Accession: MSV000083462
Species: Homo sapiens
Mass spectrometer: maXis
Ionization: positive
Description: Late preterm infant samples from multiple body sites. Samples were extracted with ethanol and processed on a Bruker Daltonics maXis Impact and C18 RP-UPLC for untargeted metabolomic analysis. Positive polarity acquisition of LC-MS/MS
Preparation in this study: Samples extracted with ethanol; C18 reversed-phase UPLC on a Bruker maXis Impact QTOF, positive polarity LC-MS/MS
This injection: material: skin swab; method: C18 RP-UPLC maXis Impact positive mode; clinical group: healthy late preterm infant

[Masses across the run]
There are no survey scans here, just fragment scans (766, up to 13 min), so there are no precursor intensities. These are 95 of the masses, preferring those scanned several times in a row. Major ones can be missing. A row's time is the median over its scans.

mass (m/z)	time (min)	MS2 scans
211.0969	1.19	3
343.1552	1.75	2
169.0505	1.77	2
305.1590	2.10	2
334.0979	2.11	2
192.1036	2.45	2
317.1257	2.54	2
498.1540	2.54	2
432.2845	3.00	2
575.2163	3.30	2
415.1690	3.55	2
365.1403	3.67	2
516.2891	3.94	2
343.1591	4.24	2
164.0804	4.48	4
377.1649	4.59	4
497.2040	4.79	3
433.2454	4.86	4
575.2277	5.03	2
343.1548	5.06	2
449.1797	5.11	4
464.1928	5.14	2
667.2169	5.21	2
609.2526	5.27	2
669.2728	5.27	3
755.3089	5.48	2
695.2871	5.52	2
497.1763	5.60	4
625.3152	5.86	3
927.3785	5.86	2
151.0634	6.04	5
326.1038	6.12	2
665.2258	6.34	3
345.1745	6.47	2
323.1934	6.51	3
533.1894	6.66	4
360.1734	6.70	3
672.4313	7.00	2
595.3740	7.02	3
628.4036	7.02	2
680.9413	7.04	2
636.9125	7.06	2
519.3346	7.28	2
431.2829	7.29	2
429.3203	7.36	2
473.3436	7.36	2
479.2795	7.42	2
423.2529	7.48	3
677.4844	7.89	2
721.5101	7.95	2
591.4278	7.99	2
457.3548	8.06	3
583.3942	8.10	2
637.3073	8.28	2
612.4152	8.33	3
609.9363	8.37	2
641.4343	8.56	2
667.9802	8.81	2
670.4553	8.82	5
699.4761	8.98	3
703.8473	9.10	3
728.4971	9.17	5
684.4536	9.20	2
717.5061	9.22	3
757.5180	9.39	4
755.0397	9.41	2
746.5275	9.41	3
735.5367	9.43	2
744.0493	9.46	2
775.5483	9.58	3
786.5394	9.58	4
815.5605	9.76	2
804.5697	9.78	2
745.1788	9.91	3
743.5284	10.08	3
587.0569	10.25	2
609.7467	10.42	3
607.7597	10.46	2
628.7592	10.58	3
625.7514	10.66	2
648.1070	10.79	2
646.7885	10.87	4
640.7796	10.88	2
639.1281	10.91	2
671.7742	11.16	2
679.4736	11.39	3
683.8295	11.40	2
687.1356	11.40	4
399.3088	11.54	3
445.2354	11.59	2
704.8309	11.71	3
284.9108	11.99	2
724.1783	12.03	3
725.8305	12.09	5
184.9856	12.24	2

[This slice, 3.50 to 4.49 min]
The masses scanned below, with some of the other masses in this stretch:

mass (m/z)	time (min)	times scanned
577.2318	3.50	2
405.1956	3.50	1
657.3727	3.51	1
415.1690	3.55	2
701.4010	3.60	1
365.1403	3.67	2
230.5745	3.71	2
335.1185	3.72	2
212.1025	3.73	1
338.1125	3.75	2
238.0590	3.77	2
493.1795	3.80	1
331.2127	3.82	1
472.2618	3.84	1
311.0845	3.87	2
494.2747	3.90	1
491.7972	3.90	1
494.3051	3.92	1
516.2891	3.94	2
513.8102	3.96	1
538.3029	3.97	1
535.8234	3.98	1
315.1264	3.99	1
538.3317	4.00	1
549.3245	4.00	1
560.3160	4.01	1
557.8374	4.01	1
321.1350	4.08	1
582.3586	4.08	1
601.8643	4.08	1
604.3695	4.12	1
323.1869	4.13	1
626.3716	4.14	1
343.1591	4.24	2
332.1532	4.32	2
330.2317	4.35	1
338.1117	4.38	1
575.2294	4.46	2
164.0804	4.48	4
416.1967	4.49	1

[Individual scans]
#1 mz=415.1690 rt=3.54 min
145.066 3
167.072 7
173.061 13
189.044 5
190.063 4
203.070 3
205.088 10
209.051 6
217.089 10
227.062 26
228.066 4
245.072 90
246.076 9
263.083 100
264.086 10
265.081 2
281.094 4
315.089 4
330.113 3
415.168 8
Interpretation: Reads as metal adduct ion.

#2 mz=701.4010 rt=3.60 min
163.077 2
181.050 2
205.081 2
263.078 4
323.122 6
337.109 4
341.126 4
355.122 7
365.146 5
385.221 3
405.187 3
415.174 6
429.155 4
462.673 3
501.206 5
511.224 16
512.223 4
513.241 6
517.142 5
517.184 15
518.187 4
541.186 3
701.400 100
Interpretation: Best ion formula, uncertain: C30H62NaO16+. This ion alone may not settle the call.

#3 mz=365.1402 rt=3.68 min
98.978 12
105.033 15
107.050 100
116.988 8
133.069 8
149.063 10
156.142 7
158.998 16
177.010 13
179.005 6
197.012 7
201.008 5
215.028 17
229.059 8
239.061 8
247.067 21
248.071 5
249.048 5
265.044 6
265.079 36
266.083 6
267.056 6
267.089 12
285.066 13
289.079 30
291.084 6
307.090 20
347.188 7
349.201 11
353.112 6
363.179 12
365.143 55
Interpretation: Formula: undetermined. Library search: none.

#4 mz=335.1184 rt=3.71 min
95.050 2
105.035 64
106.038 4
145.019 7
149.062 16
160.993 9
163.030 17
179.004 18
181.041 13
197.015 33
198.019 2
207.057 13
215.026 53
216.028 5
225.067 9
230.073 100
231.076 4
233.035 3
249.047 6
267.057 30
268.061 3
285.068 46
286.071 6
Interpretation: Mass differences fit C5H8 to 267.057. Ranked ion formulas (unconfirmed): C15H19N4O3S+, score 0.42. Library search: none.

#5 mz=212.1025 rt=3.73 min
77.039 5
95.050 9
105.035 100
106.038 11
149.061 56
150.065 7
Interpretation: [M+H]+ of C11H14O4; best candidate, uncertain: 2-(2-Hydroxyethoxy)ethyl benzoate, O=C(OCCOCCO)c1ccccc1. Class: Benzene and substituted derivatives. What was isolated is the M+1 isotope of that ion.

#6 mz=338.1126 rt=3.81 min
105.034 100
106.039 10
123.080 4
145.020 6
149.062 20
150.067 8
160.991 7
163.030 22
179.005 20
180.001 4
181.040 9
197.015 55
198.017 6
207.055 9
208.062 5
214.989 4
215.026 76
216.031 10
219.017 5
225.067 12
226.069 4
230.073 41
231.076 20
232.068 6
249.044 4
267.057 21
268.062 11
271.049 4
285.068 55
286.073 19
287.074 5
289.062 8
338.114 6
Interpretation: Best ion formula, uncertain: C18H18NaO5+. What was isolated is the M+1 isotope of that ion.

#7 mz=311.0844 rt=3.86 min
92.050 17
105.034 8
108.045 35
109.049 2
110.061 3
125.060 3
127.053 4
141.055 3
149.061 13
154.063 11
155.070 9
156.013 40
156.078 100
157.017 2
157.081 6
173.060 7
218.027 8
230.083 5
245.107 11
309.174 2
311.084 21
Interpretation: [M+H]+ of C12H14N4O4S; best candidate, uncertain: Sulfadimethoxine, COc1cc(NS(=O)(=O)c2ccc(N)cc2)nc(OC)n1. This scan alone may not settle the call.
Chance of each structure for C12H14N4O4S [M+H]+: Sulfadimethoxine, COc1cc(NS(=O)(=O)c2ccc(N)cc2)nc(OC)n1 (0.62) | sulphamoprine, COc1cc(OC)nc(NS(=O)(=O)c2ccc(N)cc2)n1 (0.07) | Sulfadoxine, COc1ncnc(NS(=O)(=O)c2ccc(N)cc2)c1OC (0.04) | none of these (0.27)
Annotated peaks: m/z 92.050 C6H6N+ | m/z 105.034 C7H5O+ | m/z 108.045 C6H6NO+ | m/z 127.053 C10H7+ | m/z 149.061 C9H9O2+ | m/z 155.070 C8H11O3+ | m/z 156.013 C6H6NO2S+ | m/z 156.078 C6H10N3O2+ | m/z 218.027 C11H8NO2S+ | m/z 245.107 C12H13N4O2+ | m/z 311.084 C12H15N4O4S+ (precursor)

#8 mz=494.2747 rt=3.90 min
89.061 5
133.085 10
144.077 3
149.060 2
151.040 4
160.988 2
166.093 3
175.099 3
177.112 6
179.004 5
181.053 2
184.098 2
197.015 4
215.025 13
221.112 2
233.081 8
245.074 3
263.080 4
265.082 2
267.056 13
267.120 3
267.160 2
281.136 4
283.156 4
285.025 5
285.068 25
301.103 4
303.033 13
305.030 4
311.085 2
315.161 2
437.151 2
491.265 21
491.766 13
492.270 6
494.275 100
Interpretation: Best ion formula, uncertain: C24H41NNaO8+. This ion alone may not settle the call.

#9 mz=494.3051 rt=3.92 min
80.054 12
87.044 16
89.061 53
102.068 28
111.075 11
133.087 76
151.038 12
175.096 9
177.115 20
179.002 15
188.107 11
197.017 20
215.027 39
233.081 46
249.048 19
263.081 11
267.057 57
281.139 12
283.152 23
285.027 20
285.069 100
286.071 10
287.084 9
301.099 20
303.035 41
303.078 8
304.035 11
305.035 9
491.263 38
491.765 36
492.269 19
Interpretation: Low-mass fragments fit 89.061 C4H9O2+, 87.044 C4H7O2+. Formula: undetermined. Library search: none.

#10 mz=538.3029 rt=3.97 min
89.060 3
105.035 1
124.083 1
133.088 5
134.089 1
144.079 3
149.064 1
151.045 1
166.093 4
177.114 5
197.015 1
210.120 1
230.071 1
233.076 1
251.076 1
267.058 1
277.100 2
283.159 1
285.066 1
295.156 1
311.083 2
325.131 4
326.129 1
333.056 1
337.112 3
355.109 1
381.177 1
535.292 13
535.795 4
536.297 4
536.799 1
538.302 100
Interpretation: Best ion formula, uncertain: C26H45NNaO9+. This ion alone may not settle the call.

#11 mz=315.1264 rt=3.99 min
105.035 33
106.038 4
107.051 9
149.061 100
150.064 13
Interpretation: [M+H]+ of C18H18O5; probably Diethylene glycol dibenzoate, O=C(OCCOCCOC(=O)c1ccccc1)c1ccccc1 or a near isomer.
Chance of each structure for C18H18O5 [M+H]+: Diethylene glycol dibenzoate, O=C(OCCOCCOC(=O)c1ccccc1)c1ccccc1 (0.48) | none of these (0.52)
Annotated peaks: m/z 105.035 C7H5O+ | m/z 107.051 C7H7O+ | m/z 149.061 C9H9O2+

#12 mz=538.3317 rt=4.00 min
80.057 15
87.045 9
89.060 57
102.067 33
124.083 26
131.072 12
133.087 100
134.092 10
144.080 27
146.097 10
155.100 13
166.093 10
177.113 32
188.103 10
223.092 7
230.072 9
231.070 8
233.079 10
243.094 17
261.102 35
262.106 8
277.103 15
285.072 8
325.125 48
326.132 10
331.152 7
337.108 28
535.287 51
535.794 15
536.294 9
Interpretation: Low-mass fragments fit 89.060 C4H9O2+, 87.045 C4H7O2+. Formula: undetermined. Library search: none.

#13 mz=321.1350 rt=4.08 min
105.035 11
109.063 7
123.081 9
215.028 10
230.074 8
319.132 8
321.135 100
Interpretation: Best ion formula, uncertain: C17H21O6+. This scan alone may not settle the call.
Annotated peaks: m/z 105.035 C7H5O+ | m/z 123.081 C8H11O+

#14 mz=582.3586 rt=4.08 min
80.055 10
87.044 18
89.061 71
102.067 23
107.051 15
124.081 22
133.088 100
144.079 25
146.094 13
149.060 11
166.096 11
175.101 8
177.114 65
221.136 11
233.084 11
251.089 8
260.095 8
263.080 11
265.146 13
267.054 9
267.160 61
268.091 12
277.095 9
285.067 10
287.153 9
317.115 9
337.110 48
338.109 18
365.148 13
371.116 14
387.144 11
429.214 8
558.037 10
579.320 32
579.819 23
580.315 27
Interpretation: Best ion formula, uncertain: C38H48NO4+. This ion alone may not settle the call.
Annotated peaks: m/z 87.044 C4H7O2+ | m/z 107.051 C7H7O+ | m/z 149.060 C9H9O2+ | m/z 260.095 C14H14NO4+ | m/z 267.160 C15H23O4+ | m/z 317.115 C21H17O3+

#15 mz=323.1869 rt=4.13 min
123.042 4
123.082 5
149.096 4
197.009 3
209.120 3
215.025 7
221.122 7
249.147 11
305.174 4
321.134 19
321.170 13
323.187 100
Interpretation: Best ion formula, uncertain: C16H28NaO5+. This scan alone may not settle the call.

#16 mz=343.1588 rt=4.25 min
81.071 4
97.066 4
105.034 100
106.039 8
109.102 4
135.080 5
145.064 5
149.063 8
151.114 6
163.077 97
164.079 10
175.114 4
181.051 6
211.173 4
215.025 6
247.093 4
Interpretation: [M+H]+ of C20H22O5; best candidate, uncertain: Di(propylene glycol) dibenzoate, CC(COCC(C)OC(=O)c1ccccc1)OC(=O)c1ccccc1. Class: Benzene and substituted derivatives.
Chance of each structure for C20H22O5 [M+H]+: Di(propylene glycol) dibenzoate, CC(COCC(C)OC(=O)c1ccccc1)OC(=O)c1ccccc1 (0.59) | 2-(2-benzoyloxypropoxy)propyl benzoate, CC(COC(=O)c1ccccc1)OCC(C)OC(=O)c1ccccc1 (0.11) | 3-(3-benzoyloxypropoxy)propyl benzoate, O=C(OCCCOCCCOC(=O)c1ccccc1)c1ccccc1 (0.10) | 2-(1-benzoyloxypropan-2-yloxy)propyl benzoate, CC(COC(=O)c1ccccc1)OC(C)COC(=O)c1ccccc1 (0.09) | none of these (0.11)
Annotated peaks: m/z 105.034 C7H5O+ | m/z 109.102 C8H13+ | m/z 135.080 C9H11O+ | m/z 145.064 C10H9O+ | m/z 163.077 C10H11O2+ | m/z 181.051 C9H9O4+

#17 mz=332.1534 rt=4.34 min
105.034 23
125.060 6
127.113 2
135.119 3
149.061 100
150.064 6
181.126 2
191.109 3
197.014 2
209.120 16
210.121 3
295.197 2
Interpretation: Likely Diethylene glycol dibenzoate, O=C(OCCOCCOC(=O)c1ccccc1)c1ccccc1 (C18H18O5, [M+NH4]+). Class: Benzene and substituted derivatives. This scan alone may not settle the call.
Chance of each structure for C18H18O5 [M+NH4]+: Diethylene glycol dibenzoate, O=C(OCCOCCOC(=O)c1ccccc1)c1ccccc1 (0.83) | none of these (0.17)
Annotated peaks: m/z 105.034 C7H5O+ benzoyl | m/z 125.060 C7H9O2+ | m/z 149.061 C9H9O2+ (piece *CCOC(=O)c1ccccc1)

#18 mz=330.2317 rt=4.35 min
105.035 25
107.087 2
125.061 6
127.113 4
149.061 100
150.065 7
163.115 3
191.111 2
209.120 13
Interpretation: C17H32NO5+; most likely C17H28O5 as [M+NH4]+. No structure assigned. This scan alone may not settle the call.
Annotated peaks: m/z 105.035 C7H5O+ | m/z 125.061 C7H9O2+ | m/z 149.061 C9H9O2+

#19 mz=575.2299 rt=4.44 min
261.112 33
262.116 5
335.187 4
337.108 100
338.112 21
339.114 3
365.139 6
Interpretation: Best ion formula, uncertain: C31H36NaO9+.

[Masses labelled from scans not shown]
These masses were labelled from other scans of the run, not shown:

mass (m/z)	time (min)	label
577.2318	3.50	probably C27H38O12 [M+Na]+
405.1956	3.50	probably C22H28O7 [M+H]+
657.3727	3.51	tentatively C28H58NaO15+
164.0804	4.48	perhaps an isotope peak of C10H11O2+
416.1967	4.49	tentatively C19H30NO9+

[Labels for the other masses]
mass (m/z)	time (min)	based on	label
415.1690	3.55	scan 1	probably a metal adduct ion
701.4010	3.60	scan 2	tentatively C30H62NaO16+
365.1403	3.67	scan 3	unassigned
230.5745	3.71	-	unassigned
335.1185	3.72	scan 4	unassigned
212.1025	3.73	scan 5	perhaps an isotope peak of C11H15O4+
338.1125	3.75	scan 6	perhaps an isotope peak of C18H18NaO5+
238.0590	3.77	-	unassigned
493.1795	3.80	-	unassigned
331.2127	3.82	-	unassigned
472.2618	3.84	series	likely an ethoxylated polymer, in a series 44.026 Da apart in neutral mass
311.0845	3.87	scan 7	tentatively Sulfadimethoxine, C12H14N4O4S [M+H]+, often an added standard
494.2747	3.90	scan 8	tentatively C24H41NNaO8+, in a PEG-type series, so probably a contaminant
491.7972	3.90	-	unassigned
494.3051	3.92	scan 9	unassigned
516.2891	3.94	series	likely an ethoxylated polymer, in a series 44.026 Da apart in neutral mass
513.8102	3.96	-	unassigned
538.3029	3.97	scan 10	tentatively C26H45NNaO9+, in a PEG-type series, so probably a contaminant
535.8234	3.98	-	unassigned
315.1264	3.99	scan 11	likely Diethylene glycol dibenzoate or an isomer, C18H18O5 [M+H]+, usually a lab contaminant
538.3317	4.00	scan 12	unassigned
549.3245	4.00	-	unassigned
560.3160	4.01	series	likely an ethoxylated polymer, in a series 44.026 Da apart in neutral mass
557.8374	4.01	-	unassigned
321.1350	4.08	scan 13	tentatively C17H21O6+
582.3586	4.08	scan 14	tentatively C38H48NO4+
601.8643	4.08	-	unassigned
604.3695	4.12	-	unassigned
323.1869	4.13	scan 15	tentatively C16H28NaO5+
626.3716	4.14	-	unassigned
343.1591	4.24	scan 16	tentatively Di(propylene glycol) dibenzoate, C20H22O5 [M+H]+, usually a lab contaminant
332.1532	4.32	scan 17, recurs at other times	likely Diethylene glycol dibenzoate, C18H18O5 [M+NH4]+, usually a lab contaminant (perhaps background, or a peak's tail)
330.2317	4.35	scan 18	probably C17H28O5 [M+NH4]+
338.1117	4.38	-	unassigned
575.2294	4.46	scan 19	tentatively C31H36NaO9+